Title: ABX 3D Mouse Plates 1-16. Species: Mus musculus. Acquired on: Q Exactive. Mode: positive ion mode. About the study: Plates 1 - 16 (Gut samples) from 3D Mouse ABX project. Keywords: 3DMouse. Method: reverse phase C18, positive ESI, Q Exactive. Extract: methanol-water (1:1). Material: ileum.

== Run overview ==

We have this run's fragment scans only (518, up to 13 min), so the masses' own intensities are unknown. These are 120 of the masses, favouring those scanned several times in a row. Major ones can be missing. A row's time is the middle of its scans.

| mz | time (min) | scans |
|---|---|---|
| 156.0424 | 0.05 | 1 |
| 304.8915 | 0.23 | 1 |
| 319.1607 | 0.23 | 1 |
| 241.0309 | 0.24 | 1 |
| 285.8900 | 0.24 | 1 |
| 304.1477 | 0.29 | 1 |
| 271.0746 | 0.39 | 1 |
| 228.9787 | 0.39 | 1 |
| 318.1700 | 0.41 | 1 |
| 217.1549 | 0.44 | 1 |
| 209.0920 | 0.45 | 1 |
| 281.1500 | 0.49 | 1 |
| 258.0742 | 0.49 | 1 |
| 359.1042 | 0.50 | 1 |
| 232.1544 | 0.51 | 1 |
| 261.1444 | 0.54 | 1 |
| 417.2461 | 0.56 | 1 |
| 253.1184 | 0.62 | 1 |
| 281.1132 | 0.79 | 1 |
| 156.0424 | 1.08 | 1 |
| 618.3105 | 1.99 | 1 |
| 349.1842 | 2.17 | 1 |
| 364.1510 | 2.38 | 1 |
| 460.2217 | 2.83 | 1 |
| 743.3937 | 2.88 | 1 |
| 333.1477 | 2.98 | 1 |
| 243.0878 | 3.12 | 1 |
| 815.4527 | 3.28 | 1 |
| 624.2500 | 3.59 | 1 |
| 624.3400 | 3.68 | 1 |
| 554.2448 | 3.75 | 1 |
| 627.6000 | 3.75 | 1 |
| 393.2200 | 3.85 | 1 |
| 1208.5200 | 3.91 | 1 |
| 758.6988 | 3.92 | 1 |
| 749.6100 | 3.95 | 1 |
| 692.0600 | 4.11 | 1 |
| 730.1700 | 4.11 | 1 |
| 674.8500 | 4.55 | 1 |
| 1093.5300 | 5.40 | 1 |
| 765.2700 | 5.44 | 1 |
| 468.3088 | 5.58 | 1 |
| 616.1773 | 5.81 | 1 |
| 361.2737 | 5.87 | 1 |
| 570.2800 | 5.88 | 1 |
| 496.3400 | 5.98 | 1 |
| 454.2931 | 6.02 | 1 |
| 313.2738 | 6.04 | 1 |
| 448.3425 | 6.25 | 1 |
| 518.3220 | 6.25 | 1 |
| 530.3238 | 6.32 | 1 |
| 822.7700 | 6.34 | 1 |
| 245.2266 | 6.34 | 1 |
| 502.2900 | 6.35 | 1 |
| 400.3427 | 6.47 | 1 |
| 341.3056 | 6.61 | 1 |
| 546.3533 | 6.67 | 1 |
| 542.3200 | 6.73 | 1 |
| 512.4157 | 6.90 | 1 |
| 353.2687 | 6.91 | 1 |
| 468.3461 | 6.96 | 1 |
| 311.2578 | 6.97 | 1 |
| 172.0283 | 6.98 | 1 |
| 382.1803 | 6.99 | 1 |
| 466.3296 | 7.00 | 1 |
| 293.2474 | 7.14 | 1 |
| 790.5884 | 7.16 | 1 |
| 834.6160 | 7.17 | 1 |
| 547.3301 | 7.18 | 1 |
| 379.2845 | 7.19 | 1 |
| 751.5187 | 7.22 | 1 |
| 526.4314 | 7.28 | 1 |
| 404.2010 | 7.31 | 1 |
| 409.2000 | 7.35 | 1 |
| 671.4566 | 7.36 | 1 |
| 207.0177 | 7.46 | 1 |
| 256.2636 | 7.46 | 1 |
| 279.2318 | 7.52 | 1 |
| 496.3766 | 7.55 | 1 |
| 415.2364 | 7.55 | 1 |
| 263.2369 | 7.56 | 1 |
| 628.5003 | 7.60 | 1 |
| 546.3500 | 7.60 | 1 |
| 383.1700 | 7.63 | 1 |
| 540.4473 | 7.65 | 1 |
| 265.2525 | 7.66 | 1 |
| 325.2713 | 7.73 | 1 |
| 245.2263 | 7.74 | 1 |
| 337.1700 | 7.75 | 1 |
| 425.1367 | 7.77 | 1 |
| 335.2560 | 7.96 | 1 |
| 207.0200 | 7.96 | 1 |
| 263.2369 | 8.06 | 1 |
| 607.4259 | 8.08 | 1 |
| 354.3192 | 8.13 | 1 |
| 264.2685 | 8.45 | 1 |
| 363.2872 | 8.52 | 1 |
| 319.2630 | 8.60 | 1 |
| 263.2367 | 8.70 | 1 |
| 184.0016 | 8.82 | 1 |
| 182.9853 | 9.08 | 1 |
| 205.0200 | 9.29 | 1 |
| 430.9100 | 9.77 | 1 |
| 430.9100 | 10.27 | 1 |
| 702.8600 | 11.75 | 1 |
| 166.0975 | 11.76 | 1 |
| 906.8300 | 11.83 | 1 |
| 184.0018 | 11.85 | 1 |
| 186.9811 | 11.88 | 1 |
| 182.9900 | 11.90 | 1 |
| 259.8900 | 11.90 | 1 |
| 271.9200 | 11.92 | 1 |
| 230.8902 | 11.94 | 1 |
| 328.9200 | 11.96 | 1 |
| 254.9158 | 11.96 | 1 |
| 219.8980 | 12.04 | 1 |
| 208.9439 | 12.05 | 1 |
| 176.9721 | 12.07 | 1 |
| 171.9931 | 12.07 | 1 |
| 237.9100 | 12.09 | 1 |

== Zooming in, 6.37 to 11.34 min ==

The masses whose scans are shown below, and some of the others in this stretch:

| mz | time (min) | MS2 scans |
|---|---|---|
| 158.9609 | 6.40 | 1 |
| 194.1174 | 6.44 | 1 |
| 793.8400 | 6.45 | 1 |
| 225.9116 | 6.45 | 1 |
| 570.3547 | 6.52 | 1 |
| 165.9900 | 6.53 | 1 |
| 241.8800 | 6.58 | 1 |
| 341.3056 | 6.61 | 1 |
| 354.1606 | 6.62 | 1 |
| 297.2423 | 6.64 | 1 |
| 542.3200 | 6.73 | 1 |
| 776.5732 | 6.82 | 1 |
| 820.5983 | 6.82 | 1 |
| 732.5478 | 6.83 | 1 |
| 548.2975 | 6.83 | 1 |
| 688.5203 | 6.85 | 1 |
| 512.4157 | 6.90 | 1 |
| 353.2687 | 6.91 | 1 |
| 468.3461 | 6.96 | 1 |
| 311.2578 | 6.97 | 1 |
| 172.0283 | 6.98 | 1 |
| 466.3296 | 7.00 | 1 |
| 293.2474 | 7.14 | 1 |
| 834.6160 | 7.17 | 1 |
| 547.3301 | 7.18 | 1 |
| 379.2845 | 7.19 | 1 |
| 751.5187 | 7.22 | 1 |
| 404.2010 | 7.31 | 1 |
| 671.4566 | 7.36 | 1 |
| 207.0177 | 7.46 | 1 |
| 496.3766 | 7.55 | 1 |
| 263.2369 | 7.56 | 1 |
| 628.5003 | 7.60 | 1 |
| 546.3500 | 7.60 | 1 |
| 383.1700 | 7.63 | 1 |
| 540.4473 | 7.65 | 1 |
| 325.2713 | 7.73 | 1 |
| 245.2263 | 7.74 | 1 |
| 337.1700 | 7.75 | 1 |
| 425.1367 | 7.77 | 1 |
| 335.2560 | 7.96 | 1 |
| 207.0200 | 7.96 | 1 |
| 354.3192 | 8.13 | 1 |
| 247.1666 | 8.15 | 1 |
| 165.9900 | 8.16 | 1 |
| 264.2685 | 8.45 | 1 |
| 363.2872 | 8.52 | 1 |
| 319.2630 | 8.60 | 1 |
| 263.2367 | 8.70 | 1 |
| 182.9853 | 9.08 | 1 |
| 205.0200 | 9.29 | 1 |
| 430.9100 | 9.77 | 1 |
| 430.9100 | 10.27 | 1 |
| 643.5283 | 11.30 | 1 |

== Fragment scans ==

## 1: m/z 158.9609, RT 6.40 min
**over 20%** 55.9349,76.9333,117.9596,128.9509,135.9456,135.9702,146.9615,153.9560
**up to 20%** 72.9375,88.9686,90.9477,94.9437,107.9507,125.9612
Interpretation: Reads as inorganic or metal-containing ion. This scan alone may not settle the call. Estimated probability 0.71.

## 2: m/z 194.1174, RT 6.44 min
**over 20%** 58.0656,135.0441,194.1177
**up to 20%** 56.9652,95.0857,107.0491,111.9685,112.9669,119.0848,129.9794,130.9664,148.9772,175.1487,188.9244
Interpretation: Mass differences fit C3H9N to 135.0441. The ion is C11H16NO2+. This scan alone may not settle the call. Estimated probability 0.98.
Ranked candidates for C11H16NO2 [M]+:
  (4-carboxyphenyl)methyl-trimethylazanium, C[N+](C)(C)Cc1ccc(C(=O)O)cc1 (0.34)
  something else (0.66)

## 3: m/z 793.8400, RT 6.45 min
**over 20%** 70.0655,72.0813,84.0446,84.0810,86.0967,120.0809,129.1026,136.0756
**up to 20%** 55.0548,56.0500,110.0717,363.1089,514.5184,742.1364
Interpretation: Fragments with one fitting formula: 120.0809 C8H10N+, 86.0967 C5H12N+, 84.0810 C5H10N+, 72.0813 C4H10N+, 70.0655 C4H8N+. Formula: undetermined. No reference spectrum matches.

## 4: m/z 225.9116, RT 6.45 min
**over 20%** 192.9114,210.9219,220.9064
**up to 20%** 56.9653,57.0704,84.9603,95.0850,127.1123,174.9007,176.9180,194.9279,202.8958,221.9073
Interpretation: Reads as inorganic or metal-containing ion. Estimated probability 0.80.

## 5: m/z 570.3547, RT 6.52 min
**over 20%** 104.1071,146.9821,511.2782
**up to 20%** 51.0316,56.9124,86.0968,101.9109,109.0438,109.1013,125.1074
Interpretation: A weak lead: LPC 20:2, C28H54NO7P, [M+Na]+. Estimated probability 0.53.

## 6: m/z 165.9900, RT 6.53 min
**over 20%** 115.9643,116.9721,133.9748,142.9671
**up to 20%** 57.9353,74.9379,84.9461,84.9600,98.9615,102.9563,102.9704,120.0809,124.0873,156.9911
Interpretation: Reads as inorganic or metal-containing ion. Estimated probability 0.80.

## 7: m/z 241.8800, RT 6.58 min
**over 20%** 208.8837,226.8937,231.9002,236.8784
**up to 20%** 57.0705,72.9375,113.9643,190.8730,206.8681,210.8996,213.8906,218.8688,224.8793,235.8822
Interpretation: Reads as inorganic or metal-containing ion. Estimated probability 0.80.

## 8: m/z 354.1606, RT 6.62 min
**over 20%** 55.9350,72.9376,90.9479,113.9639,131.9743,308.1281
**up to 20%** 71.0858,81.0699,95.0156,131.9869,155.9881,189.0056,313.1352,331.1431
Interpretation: Reads as iron adduct ion (FeC16H30N2O3+). Estimated probability 0.75.

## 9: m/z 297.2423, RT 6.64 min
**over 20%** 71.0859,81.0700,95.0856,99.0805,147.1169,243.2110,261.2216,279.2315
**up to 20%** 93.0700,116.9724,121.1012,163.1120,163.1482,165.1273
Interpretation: Mass differences fit H2O to 279.2315, 2 H2O to 261.2216, 3 H2O to 243.2110. A weak lead: FA 18:2;O, C18H32O3, [M+H]+. Estimated probability 0.68.

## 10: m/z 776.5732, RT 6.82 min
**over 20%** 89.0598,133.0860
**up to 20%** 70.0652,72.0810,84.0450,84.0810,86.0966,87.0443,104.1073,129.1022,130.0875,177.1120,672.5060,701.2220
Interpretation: Best ion formula, uncertain: C38H82NO14+. Estimated probability 0.50. Class: Organooxygen compounds.
Ranked candidates for C38H78O14 [M+NH4]+:
  CCCCCCCCCCCCOCCOCCOCCOCCOCCOCCOCCOCCOCCOCCOCCOCCOCCO (0.42)
  something else (0.58)

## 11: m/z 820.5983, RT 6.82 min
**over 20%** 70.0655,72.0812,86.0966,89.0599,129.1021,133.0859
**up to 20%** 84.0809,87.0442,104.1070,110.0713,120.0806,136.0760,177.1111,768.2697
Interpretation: Best ion formula, uncertain: C40H86NO15+. Estimated probability 0.65.

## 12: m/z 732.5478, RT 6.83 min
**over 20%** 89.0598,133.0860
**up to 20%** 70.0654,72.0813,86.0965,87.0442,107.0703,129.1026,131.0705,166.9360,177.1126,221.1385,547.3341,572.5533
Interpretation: Assigned ions: 177.1126 C8H17O4+, 133.0860 C6H13O3+, 89.0598 C4H9O2+, 87.0442 C4H7O2+. [M+NH4]+ of C36H74O13; a weak lead is CCCCCCCCCCCCOCCOCCOCCOCCOCCOCCOCCOCCOCCOCCOCCOCCO or something close to it. Estimated probability 0.52. Class: Organooxygen compounds.

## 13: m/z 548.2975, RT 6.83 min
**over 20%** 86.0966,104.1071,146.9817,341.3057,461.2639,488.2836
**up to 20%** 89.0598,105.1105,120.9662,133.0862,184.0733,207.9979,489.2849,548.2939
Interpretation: A weak lead: LPS 18:0, C24H48NO9P, [M+Na]+. Estimated probability 0.64.

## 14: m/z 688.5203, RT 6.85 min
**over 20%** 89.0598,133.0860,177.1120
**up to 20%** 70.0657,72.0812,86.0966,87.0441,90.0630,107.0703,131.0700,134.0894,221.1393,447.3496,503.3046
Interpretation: Fragment formulas: 133.0860 C6H13O3+, 89.0598 C4H9O2+. Likely formula C34H70O12 ([M+NH4]+, ion C34H74NO12+). Estimated probability 0.88. Class: Organooxygen compounds.
Ranked candidates for C34H70O12 [M+NH4]+:
  CCCCCCCCCCCCOCCOCCOCCOCCOCCOCCOCCOCCOCCOCCOCCO (0.36)
  CCCCCCCCCCC(C)OCCOCCOCCOCCOCCOCCOCCOCCOCCOCCOCCO (in silico) (0.04)
  something else (0.60)

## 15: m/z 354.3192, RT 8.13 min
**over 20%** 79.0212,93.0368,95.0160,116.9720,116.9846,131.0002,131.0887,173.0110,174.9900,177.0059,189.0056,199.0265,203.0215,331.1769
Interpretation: Formula: undetermined. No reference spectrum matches.

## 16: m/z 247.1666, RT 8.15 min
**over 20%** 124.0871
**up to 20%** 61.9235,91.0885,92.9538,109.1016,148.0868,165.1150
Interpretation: Best ion formula, uncertain: C12H19N6+. Estimated probability 0.74.

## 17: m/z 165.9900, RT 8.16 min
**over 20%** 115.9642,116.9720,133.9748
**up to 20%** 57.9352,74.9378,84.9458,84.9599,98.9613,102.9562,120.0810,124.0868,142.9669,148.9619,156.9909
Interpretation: Reads as inorganic or metal-containing ion. Estimated probability 0.80.

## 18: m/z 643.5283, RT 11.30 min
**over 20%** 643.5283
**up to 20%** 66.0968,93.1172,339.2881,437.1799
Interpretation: Best ion formula, uncertain: C41H71O5+.

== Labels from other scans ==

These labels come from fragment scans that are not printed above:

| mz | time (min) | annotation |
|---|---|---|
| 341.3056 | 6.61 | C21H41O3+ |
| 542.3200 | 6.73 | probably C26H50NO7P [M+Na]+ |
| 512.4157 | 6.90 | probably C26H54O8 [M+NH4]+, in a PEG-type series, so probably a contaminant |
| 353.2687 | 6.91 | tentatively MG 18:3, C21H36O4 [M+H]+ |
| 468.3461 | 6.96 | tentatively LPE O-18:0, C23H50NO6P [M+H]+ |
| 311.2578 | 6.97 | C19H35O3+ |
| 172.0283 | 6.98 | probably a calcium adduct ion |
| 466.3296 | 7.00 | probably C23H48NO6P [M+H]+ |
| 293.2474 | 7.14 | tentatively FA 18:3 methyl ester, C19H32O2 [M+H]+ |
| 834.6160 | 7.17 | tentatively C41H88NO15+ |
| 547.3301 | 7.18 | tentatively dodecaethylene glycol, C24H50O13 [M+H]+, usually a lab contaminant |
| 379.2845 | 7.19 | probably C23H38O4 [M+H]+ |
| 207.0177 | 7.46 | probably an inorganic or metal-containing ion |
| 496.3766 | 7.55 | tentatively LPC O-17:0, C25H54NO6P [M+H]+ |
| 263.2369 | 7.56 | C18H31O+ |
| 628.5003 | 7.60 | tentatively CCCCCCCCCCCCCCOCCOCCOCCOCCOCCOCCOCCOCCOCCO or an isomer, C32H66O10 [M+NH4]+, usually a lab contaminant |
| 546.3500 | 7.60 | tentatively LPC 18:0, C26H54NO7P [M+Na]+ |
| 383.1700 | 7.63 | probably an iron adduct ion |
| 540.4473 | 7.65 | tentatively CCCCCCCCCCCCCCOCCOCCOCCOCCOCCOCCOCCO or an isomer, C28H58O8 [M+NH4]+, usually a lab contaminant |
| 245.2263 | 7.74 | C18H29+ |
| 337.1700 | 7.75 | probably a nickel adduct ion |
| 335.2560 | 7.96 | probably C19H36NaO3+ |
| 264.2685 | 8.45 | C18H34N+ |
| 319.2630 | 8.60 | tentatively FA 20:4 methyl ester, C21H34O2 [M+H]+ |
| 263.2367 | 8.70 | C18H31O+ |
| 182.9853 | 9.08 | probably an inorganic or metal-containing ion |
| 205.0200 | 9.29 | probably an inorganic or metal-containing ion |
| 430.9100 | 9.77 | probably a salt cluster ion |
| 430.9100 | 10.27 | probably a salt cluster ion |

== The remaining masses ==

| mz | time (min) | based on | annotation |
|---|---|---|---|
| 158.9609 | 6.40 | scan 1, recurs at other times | probably an inorganic or metal-containing ion (perhaps background, or a peak's tail) |
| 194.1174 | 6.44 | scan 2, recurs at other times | probably C11H16NO2+ (perhaps background, or a peak's tail) |
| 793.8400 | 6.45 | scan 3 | unknown |
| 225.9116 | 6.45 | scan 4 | probably an inorganic or metal-containing ion |
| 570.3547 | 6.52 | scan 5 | tentatively LPC 20:2, C28H54NO7P [M+Na]+ |
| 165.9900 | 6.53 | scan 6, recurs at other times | probably an inorganic or metal-containing ion (perhaps background, or a peak's tail) |
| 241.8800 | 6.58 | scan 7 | probably an inorganic or metal-containing ion |
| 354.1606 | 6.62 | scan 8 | probably an iron adduct ion |
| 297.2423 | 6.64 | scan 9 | tentatively FA 18:2;O, C18H32O3 [M+H]+ |
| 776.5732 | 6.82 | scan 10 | tentatively C38H82NO14+, in a PEG-type series, so probably a contaminant |
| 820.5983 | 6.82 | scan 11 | tentatively C40H86NO15+, in a PEG-type series, so probably a contaminant |
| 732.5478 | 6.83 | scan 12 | tentatively CCCCCCCCCCCCOCCOCCOCCOCCOCCOCCOCCOCCOCCOCCOCCOCCO or an isomer, C36H74O13 [M+NH4]+, usually a lab contaminant |
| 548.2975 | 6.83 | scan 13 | tentatively LPS 18:0, C24H48NO9P [M+Na]+ |
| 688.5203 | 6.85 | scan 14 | probably C34H70O12 [M+NH4]+, in a PEG-type series, so probably a contaminant |
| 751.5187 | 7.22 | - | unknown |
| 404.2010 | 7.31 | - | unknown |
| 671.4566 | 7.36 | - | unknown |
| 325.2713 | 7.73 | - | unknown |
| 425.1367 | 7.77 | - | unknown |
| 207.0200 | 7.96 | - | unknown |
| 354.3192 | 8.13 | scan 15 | unknown |
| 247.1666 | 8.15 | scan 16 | tentatively C12H19N6+ |
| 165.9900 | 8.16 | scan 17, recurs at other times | probably an inorganic or metal-containing ion (perhaps background, or a peak's tail) |
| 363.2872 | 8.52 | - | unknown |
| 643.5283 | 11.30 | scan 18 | tentatively C41H71O5+ |